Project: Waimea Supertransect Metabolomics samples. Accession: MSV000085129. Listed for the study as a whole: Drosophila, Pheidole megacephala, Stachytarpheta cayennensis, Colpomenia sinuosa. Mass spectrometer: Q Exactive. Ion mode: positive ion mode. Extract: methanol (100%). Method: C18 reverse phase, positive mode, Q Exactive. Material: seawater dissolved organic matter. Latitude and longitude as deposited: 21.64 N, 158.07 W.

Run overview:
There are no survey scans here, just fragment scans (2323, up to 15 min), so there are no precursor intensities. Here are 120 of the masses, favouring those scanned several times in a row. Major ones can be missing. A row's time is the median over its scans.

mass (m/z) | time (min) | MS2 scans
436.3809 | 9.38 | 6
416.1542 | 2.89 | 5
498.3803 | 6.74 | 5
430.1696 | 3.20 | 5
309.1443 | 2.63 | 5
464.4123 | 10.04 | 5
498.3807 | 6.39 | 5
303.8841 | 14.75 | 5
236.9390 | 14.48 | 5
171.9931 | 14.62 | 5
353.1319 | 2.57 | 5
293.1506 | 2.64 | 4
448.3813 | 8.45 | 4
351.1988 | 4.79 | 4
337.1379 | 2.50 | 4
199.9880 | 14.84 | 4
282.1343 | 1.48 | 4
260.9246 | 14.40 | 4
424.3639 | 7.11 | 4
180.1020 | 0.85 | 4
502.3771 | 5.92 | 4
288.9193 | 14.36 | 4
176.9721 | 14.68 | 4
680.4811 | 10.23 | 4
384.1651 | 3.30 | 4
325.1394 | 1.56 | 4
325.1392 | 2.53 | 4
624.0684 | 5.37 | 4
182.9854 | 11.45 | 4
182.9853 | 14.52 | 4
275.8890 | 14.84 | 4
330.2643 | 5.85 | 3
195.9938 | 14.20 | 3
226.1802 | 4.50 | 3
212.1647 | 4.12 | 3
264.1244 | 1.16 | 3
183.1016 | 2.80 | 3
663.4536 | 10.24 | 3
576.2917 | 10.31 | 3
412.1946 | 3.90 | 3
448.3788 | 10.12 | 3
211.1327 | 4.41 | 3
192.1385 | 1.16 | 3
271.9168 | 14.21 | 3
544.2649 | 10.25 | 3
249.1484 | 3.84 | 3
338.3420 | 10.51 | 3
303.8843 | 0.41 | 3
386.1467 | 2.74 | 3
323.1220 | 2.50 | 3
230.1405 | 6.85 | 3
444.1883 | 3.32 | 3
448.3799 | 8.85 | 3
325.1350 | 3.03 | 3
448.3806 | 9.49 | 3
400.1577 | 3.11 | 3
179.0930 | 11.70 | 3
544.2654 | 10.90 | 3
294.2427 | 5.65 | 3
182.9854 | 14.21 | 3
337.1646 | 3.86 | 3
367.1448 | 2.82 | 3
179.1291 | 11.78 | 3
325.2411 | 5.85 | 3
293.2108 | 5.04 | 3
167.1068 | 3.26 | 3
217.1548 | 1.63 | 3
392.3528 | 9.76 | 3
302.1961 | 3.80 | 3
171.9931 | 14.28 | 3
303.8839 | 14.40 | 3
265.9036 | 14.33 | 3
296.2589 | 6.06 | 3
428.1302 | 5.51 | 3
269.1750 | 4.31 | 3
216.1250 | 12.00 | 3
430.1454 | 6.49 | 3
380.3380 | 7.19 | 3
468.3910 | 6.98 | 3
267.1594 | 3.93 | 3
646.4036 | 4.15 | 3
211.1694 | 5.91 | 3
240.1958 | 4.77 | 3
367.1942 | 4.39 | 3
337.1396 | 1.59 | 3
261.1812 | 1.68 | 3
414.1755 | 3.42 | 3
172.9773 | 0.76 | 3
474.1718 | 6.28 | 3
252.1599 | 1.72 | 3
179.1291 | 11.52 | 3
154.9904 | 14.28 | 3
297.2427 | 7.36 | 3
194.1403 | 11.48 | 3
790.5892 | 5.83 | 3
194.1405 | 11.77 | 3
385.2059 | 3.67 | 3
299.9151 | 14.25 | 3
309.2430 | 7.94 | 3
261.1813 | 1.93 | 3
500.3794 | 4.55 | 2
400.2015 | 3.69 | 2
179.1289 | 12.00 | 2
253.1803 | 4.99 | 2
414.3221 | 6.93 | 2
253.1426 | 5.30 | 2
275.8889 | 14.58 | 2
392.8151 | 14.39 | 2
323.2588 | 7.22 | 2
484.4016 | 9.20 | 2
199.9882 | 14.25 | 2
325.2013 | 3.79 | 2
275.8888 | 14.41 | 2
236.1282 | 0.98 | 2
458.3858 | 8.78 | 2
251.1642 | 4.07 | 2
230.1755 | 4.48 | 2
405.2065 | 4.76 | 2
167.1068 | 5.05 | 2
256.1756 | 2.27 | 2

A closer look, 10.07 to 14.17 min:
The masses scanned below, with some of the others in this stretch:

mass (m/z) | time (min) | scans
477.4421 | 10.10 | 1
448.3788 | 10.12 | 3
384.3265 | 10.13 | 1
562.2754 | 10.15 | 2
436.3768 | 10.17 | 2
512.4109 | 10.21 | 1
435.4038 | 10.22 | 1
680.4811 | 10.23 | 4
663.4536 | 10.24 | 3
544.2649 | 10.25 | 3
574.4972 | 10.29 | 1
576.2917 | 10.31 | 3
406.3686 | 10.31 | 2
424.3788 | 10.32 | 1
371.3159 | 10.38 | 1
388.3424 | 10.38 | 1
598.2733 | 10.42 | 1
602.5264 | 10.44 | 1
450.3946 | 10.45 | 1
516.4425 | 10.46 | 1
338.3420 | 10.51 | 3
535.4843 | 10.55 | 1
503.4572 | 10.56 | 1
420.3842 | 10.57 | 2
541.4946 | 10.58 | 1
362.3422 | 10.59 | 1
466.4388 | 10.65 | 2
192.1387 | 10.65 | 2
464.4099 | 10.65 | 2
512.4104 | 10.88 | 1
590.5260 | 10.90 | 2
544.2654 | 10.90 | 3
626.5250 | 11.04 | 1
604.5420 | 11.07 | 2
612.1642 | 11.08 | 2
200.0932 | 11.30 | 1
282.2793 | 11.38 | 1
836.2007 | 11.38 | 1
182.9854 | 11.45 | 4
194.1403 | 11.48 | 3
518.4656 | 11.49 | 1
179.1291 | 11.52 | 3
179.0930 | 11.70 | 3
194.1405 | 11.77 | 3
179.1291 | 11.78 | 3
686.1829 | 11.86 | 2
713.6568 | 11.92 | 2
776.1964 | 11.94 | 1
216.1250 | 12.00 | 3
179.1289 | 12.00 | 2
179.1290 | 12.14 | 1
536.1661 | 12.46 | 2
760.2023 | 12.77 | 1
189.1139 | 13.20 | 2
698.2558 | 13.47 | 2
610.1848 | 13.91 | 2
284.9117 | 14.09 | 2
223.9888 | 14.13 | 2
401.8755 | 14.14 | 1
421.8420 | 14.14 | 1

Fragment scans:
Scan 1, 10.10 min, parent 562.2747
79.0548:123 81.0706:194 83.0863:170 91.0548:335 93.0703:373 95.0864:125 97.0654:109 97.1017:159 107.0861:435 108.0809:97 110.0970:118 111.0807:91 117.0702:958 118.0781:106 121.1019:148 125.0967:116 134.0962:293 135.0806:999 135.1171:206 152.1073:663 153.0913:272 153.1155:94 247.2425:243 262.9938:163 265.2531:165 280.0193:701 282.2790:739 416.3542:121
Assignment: Small ions: 135.1171 C10H15+, 125.0967 C8H13O+, 121.1019 C9H13+, 117.0702 C9H9+, 111.0807 C7H11O+, 110.0970 C7H12N+, 108.0809 C7H10N+, 107.0861 C8H11+, 97.1017 C7H13+, 97.0654 C6H9O+, 95.0864 C7H11+, 93.0703 C7H9+, 91.0548 C7H7+, 83.0863 C6H11+, 81.0706 C6H9+, 79.0548 C6H7+. No confident formula. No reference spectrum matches.

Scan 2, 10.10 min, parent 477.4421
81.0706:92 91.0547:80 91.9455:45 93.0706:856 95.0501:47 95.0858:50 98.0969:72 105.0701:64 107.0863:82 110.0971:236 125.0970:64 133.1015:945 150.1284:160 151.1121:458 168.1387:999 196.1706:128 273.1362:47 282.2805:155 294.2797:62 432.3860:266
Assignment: Ion formula C30H57N2O2+; adduct and structure open.
Peak formulas, by exact mass: 81.0706: C6H9+ | 91.0547: C7H7+ | 93.0706: C7H9+ | 95.0501: C6H7O+ | 95.0858: C7H11+ | 98.0969: C6H12N+ | 105.0701: C8H9+ | 107.0863: C8H11+ | 110.0971: C7H12N+ | 125.0970: C8H13O+ | 133.1015: C10H13+ | 150.1284: C10H16N+ | 151.1121: C10H15O+ | 168.1387: C10H18NO+ | 196.1706: C12H22NO+ | 282.2805: C18H36NO+ | 294.2797: C19H36NO+ | 432.3860: C28H50NO2+ (loss of C2H7N)

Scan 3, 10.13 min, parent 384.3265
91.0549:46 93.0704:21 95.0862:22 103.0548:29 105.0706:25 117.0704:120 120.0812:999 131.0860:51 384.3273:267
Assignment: Ion formula C26H42NO+; adduct and structure open.
Peak formulas, by exact mass: 91.0549: C7H7+ | 117.0704: C9H9+ | 120.0812: C8H10N+ | 131.0860: C10H11+ | 384.3273: precursor

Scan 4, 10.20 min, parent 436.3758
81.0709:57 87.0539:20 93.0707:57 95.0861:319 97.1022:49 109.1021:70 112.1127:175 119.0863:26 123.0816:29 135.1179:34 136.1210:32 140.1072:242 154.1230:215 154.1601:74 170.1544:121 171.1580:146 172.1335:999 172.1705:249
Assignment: Small ions: 172.1705 C10H22NO+, 154.1601 C10H20N+, 112.1127 C7H14N+, 109.1021 C8H13+, 95.0861 C7H11+, 93.0707 C7H9+, 81.0709 C6H9+. No confident formula. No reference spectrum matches.

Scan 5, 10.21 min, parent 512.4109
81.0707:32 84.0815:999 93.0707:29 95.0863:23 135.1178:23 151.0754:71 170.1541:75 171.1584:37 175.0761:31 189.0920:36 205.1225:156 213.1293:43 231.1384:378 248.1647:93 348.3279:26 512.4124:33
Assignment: Ranked ion formulas (unconfirmed): C33H54NO3+ 0.85. Assuming C33H54NO3+: assigned ions: 248.1647 C15H22NO2+, 231.1384 C15H19O2+, 213.1293 C15H17O+, 205.1225 C13H17O2+, 170.1541 C10H20NO+, 151.0754 C9H11O2+, 84.0815 C5H10N+. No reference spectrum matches.

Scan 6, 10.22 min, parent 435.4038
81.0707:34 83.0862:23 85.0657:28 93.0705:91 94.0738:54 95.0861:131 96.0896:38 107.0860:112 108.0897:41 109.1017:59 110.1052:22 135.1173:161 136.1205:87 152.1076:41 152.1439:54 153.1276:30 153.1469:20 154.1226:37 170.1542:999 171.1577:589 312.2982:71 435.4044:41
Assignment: Small ions: 152.1439 C10H18N+, 135.1173 C10H15+, 109.1017 C8H13+, 107.0860 C8H11+, 95.0861 C7H11+, 93.0705 C7H9+. No confident formula. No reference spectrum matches.

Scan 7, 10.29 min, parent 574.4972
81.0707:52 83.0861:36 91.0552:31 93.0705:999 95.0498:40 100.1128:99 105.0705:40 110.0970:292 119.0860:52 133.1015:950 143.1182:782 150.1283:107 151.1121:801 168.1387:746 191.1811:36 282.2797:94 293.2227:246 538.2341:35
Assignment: Small ions: 151.1121 C10H15O+, 150.1283 C10H16N+, 133.1015 C10H13+, 119.0860 C9H11+, 110.0970 C7H12N+, 100.1128 C6H14N+, 93.0705 C7H9+, 81.0707 C6H9+. Ranked ion formulas (unconfirmed): C40H64NO+ 0.17. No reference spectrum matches.

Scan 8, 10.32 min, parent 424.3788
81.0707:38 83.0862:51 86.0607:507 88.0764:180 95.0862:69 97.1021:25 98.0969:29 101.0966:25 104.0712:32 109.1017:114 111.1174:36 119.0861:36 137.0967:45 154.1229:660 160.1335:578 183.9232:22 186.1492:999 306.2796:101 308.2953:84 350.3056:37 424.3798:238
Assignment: Ion C26H50NO3+, likely [M+H]+ of C26H49NO3; structure open. Likely class: Carboxylic acids and derivatives.
Peak formulas, by exact mass: 83.0862: C6H11+ | 86.0607: C4H8NO+ | 88.0764: C4H10NO+ | 95.0862: C7H11+ | 109.1017: C8H13+ | 137.0967: C9H13O+ | 154.1229: C9H16NO+ | 160.1335: C8H18NO2+ | 186.1492: C10H20NO2+ | 306.2796: C20H36NO+ | 308.2953: C20H38NO+ | 424.3798: precursor

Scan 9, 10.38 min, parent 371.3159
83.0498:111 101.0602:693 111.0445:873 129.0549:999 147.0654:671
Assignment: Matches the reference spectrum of Di(2-ethylhexyl) adipate. Formula C22H42O4, ion [M+H]+, structure CCCCC(CC)COC(=O)CCCCC(=O)OCC(CC)CCCC. Belongs to Fatty Acyls.
Peak formulas, by exact mass: 83.0498: C5H7O+ | 101.0602: C5H9O2+ | 111.0445: C6H7O2+ | 129.0549: C6H9O3+ | 147.0654: C6H11O4+

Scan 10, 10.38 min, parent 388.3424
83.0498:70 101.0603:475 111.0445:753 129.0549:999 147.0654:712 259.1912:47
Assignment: Appears at about the same time as scan 9, and together they fit one molecule, C22H42O4, as [M+H]+ there and [M+NH4]+ here. So this ion is probably C22H46NO4+.
Peak formulas, by exact mass: 83.0498: C5H7O+ | 101.0603: C5H9O2+ | 111.0445: C6H7O2+ | 129.0549: C6H9O3+ | 147.0654: C6H11O4+ | 259.1912: C14H27O4+

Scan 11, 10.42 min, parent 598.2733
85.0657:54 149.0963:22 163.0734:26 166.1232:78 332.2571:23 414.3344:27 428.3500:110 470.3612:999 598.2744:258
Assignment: Small ions: 166.1232 C10H16NO+, 85.0657 C5H9O+. No confident formula. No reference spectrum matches.

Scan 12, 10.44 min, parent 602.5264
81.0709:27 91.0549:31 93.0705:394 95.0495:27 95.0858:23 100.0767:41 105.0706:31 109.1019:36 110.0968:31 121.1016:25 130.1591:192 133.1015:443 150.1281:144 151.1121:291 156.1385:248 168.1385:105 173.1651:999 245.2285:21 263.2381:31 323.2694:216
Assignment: Small ions: 150.1281 C10H16N+, 133.1015 C10H13+, 130.1591 C8H20N+, 93.0705 C7H9+. Ranked ion formulas (unconfirmed): C37H68N3O3+ 0.47. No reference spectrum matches.

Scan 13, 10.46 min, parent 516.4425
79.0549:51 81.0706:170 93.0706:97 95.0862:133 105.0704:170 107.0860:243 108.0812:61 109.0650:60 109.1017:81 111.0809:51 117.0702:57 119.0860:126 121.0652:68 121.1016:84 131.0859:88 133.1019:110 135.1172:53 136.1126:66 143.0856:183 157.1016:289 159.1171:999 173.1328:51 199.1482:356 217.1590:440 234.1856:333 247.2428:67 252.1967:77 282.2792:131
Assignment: Ion formula probably C33H58NO3+. This ion alone may not settle the call.
Peak formulas, by exact mass: 79.0549: C6H7+ | 81.0706: C6H9+ | 93.0706: C7H9+ | 95.0862: C7H11+ | 105.0704: C8H9+ | 107.0860: C8H11+ | 108.0812: C7H10N+ | 109.0650: C7H9O+ | 109.1017: C8H13+ | 111.0809: C7H11O+ | 117.0702: C9H9+ | 119.0860: C9H11+ | 121.0652: C8H9O+ | 121.1016: C9H13+ | 131.0859: C10H11+ | 133.1019: C10H13+ | 135.1172: C10H15+ | 136.1126: C9H14N+ | 143.0856: C11H11+ | 157.1016: C12H13+ | 159.1171: C12H15+ | 173.1328: C13H17+ | 199.1482: C15H19+ | 217.1590: C15H21O+ | 234.1856: C15H24NO+ | 247.2428: C18H31+ | 252.1967: C15H26NO2+

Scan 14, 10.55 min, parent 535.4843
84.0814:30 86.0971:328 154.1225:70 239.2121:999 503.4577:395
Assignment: Ranked ion formulas (unconfirmed): C33H63N2O3+ 0.85. If right, neutral C33H62N2O3, [M+H]+. Assuming C33H63N2O3+: assigned product ions: 503.4577 C32H59N2O2+, 239.2121 C14H27N2O+, 154.1225 C9H16NO+, 86.0971 C5H12N+. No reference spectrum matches.

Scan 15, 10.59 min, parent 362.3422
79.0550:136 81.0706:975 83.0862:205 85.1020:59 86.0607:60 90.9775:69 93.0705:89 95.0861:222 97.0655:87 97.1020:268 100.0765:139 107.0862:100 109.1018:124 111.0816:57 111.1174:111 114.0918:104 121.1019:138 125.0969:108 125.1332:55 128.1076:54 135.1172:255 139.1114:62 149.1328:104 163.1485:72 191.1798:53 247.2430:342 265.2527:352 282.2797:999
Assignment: Ion C24H44NO+, likely [M+H]+ of C24H43NO; structure open.
Peak formulas, by exact mass: 79.0550: C6H7+ | 81.0706: C6H9+ | 83.0862: C6H11+ | 85.1020: C6H13+ | 86.0607: C4H8NO+ | 93.0705: C7H9+ | 95.0861: C7H11+ | 97.0655: C6H9O+ | 97.1020: C7H13+ | 100.0765: C5H10NO+ | 107.0862: C8H11+ | 109.1018: C8H13+ | 111.0816: C7H11O+ | 111.1174: C8H15+ | 114.0918: C6H12NO+ | 121.1019: C9H13+ | 125.0969: C8H13O+ | 125.1332: C9H17+ | 128.1076: C7H14NO+ | 135.1172: C10H15+ | 139.1114: C9H15O+ | 149.1328: C11H17+ | 163.1485: C12H19+ | 191.1798: C14H23+ | 247.2430: C18H31+ | 265.2527: C18H33O+ (loss of C6H11N) | 282.2797: C18H36NO+ (loss of C6H8)

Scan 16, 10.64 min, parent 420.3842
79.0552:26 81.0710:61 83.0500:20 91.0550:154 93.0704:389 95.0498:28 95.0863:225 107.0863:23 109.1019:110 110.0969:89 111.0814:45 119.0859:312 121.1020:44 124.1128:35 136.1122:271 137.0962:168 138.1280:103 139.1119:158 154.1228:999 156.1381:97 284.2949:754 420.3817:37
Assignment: Ion formula probably C27H50NO2+. A better scan would help confirm this.
Peak formulas, by exact mass: 81.0710: C6H9+ | 91.0550: C7H7+ | 93.0704: C7H9+ | 95.0863: C7H11+ | 109.1019: C8H13+ | 110.0969: C7H12N+ | 111.0814: C7H11O+ | 119.0859: C9H11+ | 121.1020: C9H13+ | 136.1122: C9H14N+ | 137.0962: C9H13O+ | 138.1280: C9H16N+ | 139.1119: C9H15O+ | 154.1228: C9H16NO+ | 156.1381: C9H18NO+ | 420.3817: precursor

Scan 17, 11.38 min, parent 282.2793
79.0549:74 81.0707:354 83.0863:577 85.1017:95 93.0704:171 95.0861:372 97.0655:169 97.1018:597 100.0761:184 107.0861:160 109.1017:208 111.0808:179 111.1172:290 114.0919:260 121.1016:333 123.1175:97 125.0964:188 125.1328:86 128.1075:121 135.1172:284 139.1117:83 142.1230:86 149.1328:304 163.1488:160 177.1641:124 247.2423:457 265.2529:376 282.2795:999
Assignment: C18H35NO, seen as [M+H]+: FA 18:1 amide. Class: fatty acid amide.
Peak formulas, by exact mass: 81.0707: C6H9+ | 83.0863: C6H11+ | 85.1017: C6H13+ | 93.0704: C7H9+ | 95.0861: C7H11+ | 97.0655: C6H9O+ | 97.1018: C7H13+ | 100.0761: C5H10NO+ | 107.0861: C8H11+ | 109.1017: C8H13+ | 111.0808: C7H11O+ | 111.1172: C8H15+ | 114.0919: C6H12NO+ | 121.1016: C9H13+ | 123.1175: C9H15+ | 125.0964: C8H13O+ | 125.1328: C9H17+ | 128.1075: C7H14NO+ | 135.1172: C10H15+ | 139.1117: C9H15O+ | 142.1230: C8H16NO+ | 149.1328: C11H17+ | 247.2423: C18H31+ (loss of H2O + NH3) | 265.2529: C18H33O+ (loss of NH3) | 282.2795: precursor

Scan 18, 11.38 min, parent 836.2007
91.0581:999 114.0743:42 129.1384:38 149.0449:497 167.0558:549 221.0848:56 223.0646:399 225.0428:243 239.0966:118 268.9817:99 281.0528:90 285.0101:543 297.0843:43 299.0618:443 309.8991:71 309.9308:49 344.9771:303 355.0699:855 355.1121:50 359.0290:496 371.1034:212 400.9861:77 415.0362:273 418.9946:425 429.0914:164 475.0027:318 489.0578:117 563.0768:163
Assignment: Likely siloxane background ion.

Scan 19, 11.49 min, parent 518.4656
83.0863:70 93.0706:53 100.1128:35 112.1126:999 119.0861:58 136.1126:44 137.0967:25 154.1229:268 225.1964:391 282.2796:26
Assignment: Small ions: 119.0861 C9H11+, 112.1126 C7H14N+, 93.0706 C7H9+, 83.0863 C6H11+. No confident formula. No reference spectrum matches.

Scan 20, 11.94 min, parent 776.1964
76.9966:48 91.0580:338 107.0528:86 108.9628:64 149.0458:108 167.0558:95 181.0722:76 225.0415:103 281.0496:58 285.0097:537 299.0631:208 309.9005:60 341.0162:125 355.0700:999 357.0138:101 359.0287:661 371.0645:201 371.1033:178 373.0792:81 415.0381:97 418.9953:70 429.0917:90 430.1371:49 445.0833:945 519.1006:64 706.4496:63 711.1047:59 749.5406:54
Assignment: Likely siloxane background ion.

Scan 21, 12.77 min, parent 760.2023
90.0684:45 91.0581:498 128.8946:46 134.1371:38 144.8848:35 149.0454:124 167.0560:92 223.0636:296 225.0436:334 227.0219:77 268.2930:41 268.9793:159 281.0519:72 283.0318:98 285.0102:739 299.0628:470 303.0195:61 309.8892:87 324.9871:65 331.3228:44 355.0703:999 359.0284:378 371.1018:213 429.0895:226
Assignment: Likely siloxane background ion.

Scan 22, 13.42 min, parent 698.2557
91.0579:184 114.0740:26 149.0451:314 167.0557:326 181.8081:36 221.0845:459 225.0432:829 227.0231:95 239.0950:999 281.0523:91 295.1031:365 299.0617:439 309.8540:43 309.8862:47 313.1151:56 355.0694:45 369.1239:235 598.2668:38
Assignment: Likely siloxane background ion.

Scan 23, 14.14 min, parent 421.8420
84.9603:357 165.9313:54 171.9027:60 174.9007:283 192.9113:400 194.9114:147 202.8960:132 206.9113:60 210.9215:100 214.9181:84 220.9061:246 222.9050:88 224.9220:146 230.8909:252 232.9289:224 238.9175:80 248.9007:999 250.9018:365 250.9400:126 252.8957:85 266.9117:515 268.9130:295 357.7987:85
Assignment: Likely inorganic or metal-containing ion.

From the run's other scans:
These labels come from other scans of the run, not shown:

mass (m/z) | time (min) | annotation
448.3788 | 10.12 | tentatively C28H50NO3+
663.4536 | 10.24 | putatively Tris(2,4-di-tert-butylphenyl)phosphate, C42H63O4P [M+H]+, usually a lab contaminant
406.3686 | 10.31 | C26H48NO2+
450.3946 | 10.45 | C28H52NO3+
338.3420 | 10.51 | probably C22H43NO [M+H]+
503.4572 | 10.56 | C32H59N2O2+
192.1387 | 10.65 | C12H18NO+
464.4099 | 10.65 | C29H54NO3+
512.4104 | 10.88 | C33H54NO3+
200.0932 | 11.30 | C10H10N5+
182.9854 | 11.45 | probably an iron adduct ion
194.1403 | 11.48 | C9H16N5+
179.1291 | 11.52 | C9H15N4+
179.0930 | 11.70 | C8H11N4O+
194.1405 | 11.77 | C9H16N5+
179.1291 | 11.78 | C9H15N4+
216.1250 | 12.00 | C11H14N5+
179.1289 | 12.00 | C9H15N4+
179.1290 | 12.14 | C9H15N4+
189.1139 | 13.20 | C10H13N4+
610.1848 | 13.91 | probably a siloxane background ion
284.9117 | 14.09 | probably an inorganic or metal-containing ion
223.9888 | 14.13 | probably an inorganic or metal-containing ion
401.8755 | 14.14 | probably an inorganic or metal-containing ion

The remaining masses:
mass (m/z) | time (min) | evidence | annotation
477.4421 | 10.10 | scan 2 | C30H57N2O2+
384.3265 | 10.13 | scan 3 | C26H42NO+
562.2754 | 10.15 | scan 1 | not assigned
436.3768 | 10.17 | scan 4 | not assigned
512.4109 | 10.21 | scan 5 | not assigned
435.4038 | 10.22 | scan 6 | not assigned
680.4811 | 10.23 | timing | probably [M+NH4]+ of the molecule that gives 663.4536 (putatively Tris(2,4-di-tert-butylphenyl)phosphate), usually a lab contaminant
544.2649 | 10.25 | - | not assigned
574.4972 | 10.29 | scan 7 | not assigned
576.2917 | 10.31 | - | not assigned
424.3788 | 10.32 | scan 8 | probably C26H49NO3 [M+H]+
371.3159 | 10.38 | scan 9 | putatively Di(2-ethylhexyl) adipate, C22H42O4 [M+H]+, usually a lab contaminant
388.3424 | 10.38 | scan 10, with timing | probably [M+NH4]+ of the molecule that gives 371.3159 (putatively Di(2-ethylhexyl) adipate), usually a lab contaminant
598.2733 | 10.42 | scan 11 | not assigned
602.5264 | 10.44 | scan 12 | not assigned
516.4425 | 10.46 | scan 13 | tentatively C33H58NO3+
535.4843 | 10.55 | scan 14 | not assigned
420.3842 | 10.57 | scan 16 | tentatively C27H50NO2+
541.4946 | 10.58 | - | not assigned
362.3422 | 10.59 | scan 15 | probably C24H43NO [M+H]+
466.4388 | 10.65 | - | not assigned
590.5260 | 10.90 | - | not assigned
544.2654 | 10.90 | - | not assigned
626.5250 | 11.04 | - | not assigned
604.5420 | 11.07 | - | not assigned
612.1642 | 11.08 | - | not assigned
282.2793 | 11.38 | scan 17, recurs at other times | putatively FA 18:1 amide, C18H35NO [M+H]+, usually a lab contaminant (perhaps background, or a peak's tail)
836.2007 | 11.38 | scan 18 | probably a siloxane background ion
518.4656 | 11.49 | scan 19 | not assigned
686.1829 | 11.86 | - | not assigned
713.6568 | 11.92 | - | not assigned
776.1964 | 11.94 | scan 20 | probably a siloxane background ion
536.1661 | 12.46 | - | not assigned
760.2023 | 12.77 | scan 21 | probably a siloxane background ion
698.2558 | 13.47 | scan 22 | probably a siloxane background ion
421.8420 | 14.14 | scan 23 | probably an inorganic or metal-containing ion

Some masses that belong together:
- At 10.24 min, 2 masses probably come from one molecule, putatively Tris(2,4-di-tert-butylphenyl)phosphate (C42H63O4P), usually a lab contaminant: 663.4536 [M+H]+ and 680.4811 [M+NH4]+.
- At 10.38 min, 2 masses probably come from one molecule, putatively Di(2-ethylhexyl) adipate (C22H42O4), usually a lab contaminant: 371.3159 [M+H]+ and 388.3424 [M+NH4]+.